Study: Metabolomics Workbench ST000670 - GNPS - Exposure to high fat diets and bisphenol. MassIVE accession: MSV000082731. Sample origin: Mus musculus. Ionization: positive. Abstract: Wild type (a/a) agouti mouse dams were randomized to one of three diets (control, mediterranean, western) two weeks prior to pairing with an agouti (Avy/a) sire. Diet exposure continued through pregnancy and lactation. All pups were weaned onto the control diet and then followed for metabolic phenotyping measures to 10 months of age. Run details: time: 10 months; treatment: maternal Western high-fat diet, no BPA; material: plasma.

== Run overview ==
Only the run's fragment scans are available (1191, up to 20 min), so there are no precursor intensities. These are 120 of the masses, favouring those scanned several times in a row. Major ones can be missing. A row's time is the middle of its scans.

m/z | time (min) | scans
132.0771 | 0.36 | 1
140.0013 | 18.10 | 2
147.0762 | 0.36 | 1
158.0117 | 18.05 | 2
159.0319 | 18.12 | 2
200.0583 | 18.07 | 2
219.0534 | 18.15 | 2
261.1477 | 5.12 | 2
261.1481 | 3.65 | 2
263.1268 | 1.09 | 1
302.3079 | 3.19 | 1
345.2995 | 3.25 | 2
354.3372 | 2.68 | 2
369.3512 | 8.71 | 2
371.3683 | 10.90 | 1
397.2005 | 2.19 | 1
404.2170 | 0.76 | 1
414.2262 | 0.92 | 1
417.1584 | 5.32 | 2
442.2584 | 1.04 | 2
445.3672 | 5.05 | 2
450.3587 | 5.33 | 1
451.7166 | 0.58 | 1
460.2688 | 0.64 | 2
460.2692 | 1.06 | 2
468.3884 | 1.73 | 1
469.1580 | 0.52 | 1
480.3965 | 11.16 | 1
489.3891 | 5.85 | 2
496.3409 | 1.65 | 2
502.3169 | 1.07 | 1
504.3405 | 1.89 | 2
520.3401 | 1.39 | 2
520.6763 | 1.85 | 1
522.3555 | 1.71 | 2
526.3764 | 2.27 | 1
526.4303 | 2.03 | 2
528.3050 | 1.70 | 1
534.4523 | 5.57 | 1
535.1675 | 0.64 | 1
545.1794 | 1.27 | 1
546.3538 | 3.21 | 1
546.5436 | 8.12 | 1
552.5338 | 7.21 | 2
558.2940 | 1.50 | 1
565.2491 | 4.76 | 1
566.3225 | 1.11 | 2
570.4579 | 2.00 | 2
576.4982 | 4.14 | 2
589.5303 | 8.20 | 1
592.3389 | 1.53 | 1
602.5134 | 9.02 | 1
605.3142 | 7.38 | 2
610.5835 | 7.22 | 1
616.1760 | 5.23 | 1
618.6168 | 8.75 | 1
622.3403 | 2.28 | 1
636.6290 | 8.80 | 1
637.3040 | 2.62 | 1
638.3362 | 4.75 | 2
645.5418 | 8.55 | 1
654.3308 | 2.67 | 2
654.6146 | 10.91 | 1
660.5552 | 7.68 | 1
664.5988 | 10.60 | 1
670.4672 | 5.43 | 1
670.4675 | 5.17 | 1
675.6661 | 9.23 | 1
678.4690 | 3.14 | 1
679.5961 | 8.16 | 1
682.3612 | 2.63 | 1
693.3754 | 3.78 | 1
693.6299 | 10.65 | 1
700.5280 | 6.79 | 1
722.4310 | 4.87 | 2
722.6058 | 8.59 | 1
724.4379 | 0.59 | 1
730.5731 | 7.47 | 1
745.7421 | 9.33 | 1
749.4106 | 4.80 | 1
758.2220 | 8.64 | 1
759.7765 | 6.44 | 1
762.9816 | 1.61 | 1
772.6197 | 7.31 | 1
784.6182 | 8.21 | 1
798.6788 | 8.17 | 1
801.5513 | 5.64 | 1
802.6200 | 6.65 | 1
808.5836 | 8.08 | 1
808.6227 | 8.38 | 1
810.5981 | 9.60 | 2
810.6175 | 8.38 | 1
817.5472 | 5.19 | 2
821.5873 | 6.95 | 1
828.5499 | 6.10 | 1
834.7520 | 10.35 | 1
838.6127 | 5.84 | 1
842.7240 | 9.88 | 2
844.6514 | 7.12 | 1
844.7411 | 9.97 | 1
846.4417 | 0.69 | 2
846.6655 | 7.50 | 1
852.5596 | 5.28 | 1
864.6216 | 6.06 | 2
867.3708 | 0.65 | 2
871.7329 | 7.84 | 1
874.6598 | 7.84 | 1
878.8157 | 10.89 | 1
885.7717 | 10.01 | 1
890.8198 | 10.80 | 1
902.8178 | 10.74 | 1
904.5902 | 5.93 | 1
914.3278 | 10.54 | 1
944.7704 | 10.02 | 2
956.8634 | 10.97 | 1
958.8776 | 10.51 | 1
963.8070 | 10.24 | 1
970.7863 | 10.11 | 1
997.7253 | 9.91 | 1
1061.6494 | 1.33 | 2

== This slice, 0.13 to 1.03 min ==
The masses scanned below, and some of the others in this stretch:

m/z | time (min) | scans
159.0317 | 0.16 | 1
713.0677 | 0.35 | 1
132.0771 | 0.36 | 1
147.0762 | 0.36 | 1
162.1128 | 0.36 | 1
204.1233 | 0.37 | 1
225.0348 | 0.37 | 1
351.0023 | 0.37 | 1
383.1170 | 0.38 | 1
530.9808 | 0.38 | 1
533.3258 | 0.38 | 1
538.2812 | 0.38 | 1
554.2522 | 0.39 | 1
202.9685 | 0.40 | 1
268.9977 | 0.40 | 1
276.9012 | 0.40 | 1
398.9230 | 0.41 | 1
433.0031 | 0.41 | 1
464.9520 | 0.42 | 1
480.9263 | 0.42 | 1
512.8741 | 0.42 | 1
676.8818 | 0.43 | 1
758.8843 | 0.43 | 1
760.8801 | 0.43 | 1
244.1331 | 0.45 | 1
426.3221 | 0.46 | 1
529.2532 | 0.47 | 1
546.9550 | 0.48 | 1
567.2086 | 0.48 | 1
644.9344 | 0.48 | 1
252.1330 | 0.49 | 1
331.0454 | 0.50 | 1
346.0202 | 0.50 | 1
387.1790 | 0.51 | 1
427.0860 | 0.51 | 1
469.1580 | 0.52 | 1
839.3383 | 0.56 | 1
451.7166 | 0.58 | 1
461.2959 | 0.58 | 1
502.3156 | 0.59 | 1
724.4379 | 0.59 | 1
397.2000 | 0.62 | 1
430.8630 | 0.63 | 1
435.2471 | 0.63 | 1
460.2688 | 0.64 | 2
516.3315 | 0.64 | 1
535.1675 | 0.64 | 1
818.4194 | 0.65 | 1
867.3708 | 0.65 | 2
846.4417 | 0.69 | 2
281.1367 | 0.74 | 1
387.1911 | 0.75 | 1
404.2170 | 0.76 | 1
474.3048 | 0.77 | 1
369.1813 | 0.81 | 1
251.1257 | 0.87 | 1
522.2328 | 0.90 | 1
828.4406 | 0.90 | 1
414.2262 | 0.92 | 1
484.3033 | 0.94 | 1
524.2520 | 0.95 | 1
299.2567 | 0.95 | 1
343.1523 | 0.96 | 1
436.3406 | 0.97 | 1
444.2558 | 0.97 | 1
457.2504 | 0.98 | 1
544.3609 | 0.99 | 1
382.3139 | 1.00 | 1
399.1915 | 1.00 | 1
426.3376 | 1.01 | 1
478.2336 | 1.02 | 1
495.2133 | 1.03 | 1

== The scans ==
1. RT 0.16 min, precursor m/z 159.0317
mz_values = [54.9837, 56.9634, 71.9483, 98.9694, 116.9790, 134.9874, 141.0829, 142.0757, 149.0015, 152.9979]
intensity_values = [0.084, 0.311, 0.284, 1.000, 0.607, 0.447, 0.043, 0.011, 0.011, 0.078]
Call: Likely inorganic or metal-containing ion. Estimated probability 0.80.

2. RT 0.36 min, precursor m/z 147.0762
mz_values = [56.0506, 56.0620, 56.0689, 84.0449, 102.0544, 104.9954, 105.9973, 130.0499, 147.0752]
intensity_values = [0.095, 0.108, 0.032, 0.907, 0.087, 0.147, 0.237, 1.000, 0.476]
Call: Likely Glutamine, NC(=O)CCC(N)C(=O)O (C5H10N2O3, [M+H]+). Estimated probability 0.86. Class: Carboxylic acids and derivatives.
Peaks:
- m/z 147.0752 C5H11N2O3+ precursor
- m/z 130.0499 C5H8NO3+ (loss of NH3)
- m/z 102.0544 C4H8NO2+ (loss of CH3NO)
- m/z 84.0449 C4H6NO+ (loss of CH5NO2)
Possible structures for C5H10N2O3 [M+H]+ (probability):
- 0.86 Glutamine, NC(=O)CCC(N)C(=O)O
- 0.03 [(1R)-1,4-diamino-4-oxobutyl] formate, NC(=O)CCC(N)OC=O
- 0.11 not listed

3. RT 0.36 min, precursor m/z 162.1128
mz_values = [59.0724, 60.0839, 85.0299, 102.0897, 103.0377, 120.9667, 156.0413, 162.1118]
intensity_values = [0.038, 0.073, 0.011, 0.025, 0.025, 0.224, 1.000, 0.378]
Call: Best ion formula, uncertain: C7H16NO3+. This scan alone may not settle the call. Some main peaks are unassigned, so the spectrum may be mixed.

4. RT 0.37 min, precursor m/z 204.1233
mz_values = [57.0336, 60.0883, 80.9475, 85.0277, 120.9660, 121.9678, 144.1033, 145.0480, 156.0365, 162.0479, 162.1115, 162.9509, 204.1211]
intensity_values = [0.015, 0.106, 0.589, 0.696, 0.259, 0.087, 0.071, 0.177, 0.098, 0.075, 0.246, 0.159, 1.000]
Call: Ion formula C9H18NO4+; adduct and structure open.

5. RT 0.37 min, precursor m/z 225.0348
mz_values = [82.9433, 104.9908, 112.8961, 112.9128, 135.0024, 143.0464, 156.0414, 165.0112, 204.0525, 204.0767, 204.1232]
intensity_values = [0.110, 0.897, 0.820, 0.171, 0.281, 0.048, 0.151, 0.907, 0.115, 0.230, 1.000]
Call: Likely inorganic or metal-containing ion. This scan alone may not settle the call. Estimated probability 0.73.

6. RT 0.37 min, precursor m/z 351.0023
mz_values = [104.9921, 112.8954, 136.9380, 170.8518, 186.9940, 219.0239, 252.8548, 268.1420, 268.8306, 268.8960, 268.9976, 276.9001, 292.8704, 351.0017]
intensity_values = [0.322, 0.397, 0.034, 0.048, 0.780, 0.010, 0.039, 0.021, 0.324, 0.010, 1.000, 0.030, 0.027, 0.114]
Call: Probably not a sample metabolite as such: salt cluster ion, C8H12O8Na5+. Estimated probability 0.88.

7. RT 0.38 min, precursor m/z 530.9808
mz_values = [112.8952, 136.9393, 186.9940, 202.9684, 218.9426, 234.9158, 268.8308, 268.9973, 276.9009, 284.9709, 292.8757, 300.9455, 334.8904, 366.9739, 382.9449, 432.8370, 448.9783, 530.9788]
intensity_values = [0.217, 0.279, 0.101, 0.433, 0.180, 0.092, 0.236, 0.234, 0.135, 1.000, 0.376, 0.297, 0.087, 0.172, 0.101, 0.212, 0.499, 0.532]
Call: Likely inorganic or metal-containing ion. Estimated probability 0.80.

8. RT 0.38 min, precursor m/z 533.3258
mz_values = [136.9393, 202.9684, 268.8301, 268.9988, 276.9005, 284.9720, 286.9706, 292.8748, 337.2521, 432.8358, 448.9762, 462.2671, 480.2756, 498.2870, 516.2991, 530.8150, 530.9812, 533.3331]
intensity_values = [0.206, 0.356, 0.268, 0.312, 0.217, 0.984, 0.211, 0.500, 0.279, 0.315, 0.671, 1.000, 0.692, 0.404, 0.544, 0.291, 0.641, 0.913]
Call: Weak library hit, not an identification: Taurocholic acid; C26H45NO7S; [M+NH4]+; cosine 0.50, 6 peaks. No formula scored well. Losses from the precursor: NH3 to 516.2991, H2O + NH3 to 498.2870.

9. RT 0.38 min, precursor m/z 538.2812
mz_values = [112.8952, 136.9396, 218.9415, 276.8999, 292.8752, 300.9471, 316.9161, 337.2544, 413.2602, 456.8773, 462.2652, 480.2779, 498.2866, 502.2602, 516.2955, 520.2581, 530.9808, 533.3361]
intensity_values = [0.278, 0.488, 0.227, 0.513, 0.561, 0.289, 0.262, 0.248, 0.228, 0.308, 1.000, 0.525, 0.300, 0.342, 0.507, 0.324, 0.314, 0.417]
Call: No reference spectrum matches. No formula scored well. Losses from the precursor: 2 H2O to 502.2602.

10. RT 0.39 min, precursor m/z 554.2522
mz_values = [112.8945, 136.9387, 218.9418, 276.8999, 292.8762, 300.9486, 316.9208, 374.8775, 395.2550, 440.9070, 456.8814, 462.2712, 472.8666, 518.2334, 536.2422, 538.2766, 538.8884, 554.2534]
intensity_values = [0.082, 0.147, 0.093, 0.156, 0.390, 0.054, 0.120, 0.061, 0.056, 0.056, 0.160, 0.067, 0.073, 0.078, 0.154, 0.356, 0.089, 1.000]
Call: Best ion formula, uncertain: C26H45KNO7S+. Another ion of the same compound would help confirm this. Some main peaks are unassigned, so the spectrum may be mixed.

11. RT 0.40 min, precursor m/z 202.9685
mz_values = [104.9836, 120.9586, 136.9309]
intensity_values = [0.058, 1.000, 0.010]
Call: Likely inorganic or metal-containing ion. Estimated probability 0.80.

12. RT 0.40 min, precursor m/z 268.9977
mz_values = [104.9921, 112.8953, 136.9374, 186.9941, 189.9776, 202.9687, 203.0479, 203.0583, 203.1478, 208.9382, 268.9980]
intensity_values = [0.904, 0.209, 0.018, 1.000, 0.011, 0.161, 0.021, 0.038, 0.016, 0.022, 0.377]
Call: Probably not a sample metabolite as such: salt cluster ion, C6H9O6Na4+. Estimated probability 0.97.

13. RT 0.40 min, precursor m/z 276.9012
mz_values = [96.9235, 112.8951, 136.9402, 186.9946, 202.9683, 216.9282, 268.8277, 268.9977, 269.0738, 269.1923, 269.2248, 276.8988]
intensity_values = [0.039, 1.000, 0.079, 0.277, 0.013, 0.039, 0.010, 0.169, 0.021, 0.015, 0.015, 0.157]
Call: Likely inorganic or metal-containing ion. Estimated probability 0.80.

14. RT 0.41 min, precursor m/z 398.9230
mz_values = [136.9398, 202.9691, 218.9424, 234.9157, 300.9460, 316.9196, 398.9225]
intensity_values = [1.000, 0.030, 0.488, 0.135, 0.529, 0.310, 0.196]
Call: Likely inorganic or metal-containing ion. Estimated probability 0.80.

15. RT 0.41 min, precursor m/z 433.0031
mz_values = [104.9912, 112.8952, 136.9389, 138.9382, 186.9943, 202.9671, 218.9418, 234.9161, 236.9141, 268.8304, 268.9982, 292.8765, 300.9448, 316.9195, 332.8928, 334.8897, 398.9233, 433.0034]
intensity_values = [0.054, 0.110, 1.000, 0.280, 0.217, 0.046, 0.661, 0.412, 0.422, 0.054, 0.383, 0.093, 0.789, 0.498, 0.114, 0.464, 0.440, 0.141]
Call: Likely inorganic or metal-containing ion. Estimated probability 0.80.

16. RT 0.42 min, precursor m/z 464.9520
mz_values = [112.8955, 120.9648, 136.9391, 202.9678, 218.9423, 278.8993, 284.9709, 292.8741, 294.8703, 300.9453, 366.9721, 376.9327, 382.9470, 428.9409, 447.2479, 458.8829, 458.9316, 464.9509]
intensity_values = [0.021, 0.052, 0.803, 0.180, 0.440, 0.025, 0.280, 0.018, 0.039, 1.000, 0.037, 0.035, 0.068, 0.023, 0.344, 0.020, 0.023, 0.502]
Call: Likely inorganic or metal-containing ion. Estimated probability 0.80.

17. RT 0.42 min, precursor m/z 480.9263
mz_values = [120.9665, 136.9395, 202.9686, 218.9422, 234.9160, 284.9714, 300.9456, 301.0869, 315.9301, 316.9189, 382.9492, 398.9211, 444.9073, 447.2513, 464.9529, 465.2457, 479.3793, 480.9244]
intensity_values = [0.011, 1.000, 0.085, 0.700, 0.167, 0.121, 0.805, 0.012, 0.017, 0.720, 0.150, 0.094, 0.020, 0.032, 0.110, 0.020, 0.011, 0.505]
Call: Likely inorganic or metal-containing ion. Estimated probability 0.80.

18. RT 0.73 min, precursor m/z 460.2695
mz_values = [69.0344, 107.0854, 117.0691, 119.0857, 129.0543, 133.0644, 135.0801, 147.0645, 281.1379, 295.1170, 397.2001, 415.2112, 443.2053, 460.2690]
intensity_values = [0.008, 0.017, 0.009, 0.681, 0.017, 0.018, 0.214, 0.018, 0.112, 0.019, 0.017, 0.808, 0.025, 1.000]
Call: Best ion formula, uncertain: C26H38NO6+. Estimated probability 0.59.
Peaks:
- m/z 460.2690 C26H38NO6+ precursor
- m/z 415.2112 C24H31O6+ (loss of C2H7N)
- m/z 281.1379 C15H21O5+
- m/z 135.0801 C9H11O+
- m/z 119.0857 C9H11+

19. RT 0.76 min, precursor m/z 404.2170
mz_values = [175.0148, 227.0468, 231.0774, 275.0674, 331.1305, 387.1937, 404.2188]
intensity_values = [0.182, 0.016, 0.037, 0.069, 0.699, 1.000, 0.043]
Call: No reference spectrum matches. Tentative formulas, best first: C21H30N3O5+ 0.75. Under C21H30N3O5+: assigned ions: 387.1937 C21H27N2O5+, 331.1305 C17H19N2O5+, 275.0674 C13H11N2O5+.

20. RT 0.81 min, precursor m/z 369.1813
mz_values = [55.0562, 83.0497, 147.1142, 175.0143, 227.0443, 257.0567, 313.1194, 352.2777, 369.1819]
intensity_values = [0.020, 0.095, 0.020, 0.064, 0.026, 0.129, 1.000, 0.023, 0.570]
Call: Best ion formula, uncertain: C21H25N2O4+. Estimated probability 0.73.
Peaks:
- m/z 369.1819 C21H25N2O4+ precursor
- m/z 313.1194 C17H17N2O4+ (loss of C4H8)
- m/z 257.0567 C13H9N2O4+
- m/z 83.0497 C5H7O+

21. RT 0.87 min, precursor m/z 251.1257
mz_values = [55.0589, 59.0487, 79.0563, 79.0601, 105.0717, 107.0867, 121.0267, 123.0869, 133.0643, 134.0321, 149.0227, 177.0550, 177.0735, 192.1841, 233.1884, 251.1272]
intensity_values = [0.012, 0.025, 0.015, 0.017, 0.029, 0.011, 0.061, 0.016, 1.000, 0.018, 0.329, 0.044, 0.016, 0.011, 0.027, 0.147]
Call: Ion C14H19O4+, likely [M+H]+ of C14H18O4; structure open. Estimated probability 0.80.
Peaks:
- m/z 251.1272 C14H19O4+ precursor
- m/z 177.0550 C10H9O3+ (loss of C4H10O)
- m/z 149.0227 C8H5O3+
- m/z 133.0643 C9H9O+

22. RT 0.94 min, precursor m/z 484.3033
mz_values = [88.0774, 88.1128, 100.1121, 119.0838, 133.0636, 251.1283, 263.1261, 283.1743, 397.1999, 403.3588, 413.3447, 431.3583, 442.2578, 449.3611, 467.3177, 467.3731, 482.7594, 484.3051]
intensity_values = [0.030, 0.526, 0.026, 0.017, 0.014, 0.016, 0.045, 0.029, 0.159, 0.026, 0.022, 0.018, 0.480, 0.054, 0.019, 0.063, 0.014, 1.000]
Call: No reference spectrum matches. Tentative formulas, best first: C22H47NO8P+ 0.33; C29H42NO5+ 0.12. Losses from the precursor: C3H6 to 442.2578. Small ions: 88.1128 C5H14N+.

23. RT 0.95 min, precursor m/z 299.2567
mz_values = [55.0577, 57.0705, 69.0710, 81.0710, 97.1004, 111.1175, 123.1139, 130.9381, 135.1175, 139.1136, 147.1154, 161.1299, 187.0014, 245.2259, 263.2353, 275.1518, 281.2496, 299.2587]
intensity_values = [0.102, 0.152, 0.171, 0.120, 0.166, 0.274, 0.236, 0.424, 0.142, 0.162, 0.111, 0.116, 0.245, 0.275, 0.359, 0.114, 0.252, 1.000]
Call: Ion formula C18H35O3+; adduct and structure open.

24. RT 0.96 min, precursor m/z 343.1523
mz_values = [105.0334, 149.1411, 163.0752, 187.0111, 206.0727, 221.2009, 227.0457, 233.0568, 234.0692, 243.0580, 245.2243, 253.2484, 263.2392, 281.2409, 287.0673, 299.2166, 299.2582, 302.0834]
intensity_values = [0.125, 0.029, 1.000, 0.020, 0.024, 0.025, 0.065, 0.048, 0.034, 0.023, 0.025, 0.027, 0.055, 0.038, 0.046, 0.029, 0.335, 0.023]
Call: Best ion formula, uncertain: C20H23O5+. This scan alone may not settle the call. Estimated probability 0.72.
Peaks:
- m/z 163.0752 C10H11O2+
- m/z 105.0334 C7H5O+
Possible structures for C20H22O5 [M+H]+ (probability):
- 0.17 Di(propylene glycol) dibenzoate, CC(COCC(C)OC(=O)c1ccccc1)OC(=O)c1ccccc1
- 0.05 3-(3-benzoyloxypropoxy)propyl benzoate, O=C(OCCCOCCCOC(=O)c1ccccc1)c1ccccc1
- 0.05 2-(2-benzoyloxypropoxy)propyl benzoate, CC(COC(=O)c1ccccc1)OCC(C)OC(=O)c1ccccc1
- 0.03 2-(1-benzoyloxypropan-2-yloxy)propyl benzoate, CC(COC(=O)c1ccccc1)OC(C)COC(=O)c1ccccc1
- 0.70 not listed

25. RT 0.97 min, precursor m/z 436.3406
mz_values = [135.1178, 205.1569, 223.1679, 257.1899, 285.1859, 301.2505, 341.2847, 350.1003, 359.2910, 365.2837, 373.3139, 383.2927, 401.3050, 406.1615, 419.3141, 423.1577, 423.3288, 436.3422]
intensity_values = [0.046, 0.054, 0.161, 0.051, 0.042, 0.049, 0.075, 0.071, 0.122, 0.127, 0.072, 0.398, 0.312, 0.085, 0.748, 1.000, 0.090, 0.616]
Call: Ion formula C26H46NO4+; adduct and structure open. This scan alone may not settle the call. Estimated probability 0.92.
Peaks:
- m/z 436.3422 C26H46NO4+ precursor
- m/z 419.3141 C26H43O4+ (loss of NH3)
- m/z 401.3050 C26H41O3+ (loss of H2O + NH3)
- m/z 383.2927 C26H39O2+ (loss of 2 H2O + NH3)
- m/z 365.2837 C26H37O+
- m/z 359.2910 C24H39O2+ (loss of C2H7NO2)
- m/z 341.2847 C24H37O+
- m/z 301.2505 C21H33O+
- m/z 223.1679 C14H23O2+
- m/z 205.1569 C14H21O+
- m/z 135.1178 C10H15+

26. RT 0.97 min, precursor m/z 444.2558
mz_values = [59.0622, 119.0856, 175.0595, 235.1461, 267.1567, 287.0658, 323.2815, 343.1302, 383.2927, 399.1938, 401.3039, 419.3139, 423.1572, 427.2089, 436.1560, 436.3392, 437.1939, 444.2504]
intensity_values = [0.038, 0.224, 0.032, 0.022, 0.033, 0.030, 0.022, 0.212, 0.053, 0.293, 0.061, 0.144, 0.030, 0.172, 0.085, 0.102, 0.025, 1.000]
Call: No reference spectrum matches. No formula scored well. Small ions: 119.0856 C9H11+.

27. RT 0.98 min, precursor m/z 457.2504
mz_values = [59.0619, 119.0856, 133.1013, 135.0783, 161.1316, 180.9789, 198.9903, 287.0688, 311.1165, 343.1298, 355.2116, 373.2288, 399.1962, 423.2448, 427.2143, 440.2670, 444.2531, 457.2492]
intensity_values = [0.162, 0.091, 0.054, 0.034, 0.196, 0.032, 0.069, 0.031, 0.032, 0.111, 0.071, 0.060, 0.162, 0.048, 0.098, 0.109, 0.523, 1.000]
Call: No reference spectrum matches. No formula scored well. Small ions: 133.1013 C10H13+, 119.0856 C9H11+.

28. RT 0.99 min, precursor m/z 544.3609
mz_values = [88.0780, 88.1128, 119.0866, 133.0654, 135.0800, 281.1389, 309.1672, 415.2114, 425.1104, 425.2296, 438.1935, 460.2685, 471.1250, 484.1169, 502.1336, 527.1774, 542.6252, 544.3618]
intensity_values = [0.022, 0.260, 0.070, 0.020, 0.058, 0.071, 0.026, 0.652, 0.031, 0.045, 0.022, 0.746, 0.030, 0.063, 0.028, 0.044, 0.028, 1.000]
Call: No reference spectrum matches. Tentative formulas, best first: C25H55NO9P+ 0.22; C32H50NO6+ 0.20. Small ions: 88.1128 C5H14N+.

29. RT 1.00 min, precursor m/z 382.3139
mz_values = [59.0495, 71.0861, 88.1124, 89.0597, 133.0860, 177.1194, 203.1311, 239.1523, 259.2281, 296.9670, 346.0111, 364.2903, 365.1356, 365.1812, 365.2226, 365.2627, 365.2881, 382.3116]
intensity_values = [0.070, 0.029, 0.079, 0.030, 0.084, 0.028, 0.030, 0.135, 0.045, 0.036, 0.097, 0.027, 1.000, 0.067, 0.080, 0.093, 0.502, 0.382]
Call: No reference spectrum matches. No formula scored well. Losses from the precursor: NH3 to 365.2881. Small ions: 88.1124 C5H14N+, 59.0495 C3H7O+.

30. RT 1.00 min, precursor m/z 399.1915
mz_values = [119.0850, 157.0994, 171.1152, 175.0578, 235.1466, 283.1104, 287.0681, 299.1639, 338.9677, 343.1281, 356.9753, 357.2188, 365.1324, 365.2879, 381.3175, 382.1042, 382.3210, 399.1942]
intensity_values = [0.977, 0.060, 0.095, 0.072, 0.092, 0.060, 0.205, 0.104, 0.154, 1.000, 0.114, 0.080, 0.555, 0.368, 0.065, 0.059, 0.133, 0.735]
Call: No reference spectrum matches. No formula scored well. Losses from the precursor: C4H8 to 343.1281. Small ions: 119.0850 C9H11+.

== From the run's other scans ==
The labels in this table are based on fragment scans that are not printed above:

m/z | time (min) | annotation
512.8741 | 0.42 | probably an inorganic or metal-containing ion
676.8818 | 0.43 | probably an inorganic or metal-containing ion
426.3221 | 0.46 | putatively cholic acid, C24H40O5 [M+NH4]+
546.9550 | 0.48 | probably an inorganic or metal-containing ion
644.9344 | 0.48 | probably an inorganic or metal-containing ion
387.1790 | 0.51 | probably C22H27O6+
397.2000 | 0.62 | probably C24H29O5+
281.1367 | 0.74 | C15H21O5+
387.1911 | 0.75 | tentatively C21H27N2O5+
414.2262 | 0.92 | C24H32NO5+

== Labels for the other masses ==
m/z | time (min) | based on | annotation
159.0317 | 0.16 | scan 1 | probably an inorganic or metal-containing ion
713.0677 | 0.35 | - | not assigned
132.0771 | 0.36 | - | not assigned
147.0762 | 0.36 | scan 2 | likely Glutamine, C5H10N2O3 [M+H]+
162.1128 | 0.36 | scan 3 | tentatively C7H16NO3+ (the spectrum may be mixed)
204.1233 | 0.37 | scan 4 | probably C9H18NO4+
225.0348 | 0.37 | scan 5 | probably an inorganic or metal-containing ion
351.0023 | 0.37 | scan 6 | probably a salt cluster ion
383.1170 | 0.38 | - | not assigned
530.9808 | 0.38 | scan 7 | probably an inorganic or metal-containing ion
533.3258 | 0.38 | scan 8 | not assigned
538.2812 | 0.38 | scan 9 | not assigned
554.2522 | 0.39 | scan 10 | tentatively C26H45KNO7S+ (the spectrum may be mixed)
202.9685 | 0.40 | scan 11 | probably an inorganic or metal-containing ion
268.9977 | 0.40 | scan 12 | probably a salt cluster ion
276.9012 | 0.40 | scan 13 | probably an inorganic or metal-containing ion
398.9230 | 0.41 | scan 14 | probably an inorganic or metal-containing ion
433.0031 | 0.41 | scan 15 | probably an inorganic or metal-containing ion
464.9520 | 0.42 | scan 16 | probably an inorganic or metal-containing ion
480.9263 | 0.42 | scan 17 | probably an inorganic or metal-containing ion
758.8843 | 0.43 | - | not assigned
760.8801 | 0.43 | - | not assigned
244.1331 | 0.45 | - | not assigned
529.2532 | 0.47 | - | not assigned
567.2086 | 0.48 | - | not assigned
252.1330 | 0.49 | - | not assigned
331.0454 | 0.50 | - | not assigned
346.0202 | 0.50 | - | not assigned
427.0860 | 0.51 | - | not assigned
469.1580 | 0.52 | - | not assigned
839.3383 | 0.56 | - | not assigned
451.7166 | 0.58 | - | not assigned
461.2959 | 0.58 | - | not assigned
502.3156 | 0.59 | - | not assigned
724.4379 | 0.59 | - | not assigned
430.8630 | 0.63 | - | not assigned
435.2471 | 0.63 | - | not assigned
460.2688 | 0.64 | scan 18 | tentatively C26H38NO6+
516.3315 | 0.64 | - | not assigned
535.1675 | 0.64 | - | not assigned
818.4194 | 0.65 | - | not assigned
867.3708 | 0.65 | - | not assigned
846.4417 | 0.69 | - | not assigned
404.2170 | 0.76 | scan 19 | not assigned
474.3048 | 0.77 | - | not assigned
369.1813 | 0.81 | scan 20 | tentatively C21H25N2O4+
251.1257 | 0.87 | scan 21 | probably C14H18O4 [M+H]+
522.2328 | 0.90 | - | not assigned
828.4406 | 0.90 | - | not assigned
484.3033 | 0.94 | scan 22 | not assigned
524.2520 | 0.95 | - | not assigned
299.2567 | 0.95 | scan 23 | probably C18H35O3+
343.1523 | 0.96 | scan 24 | tentatively C20H23O5+
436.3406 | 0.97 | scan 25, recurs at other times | probably C26H46NO4+ (perhaps background, or a peak's tail)
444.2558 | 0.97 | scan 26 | not assigned
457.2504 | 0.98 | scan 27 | not assigned
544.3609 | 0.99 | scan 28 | not assigned
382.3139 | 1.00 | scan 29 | not assigned
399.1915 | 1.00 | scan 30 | not assigned
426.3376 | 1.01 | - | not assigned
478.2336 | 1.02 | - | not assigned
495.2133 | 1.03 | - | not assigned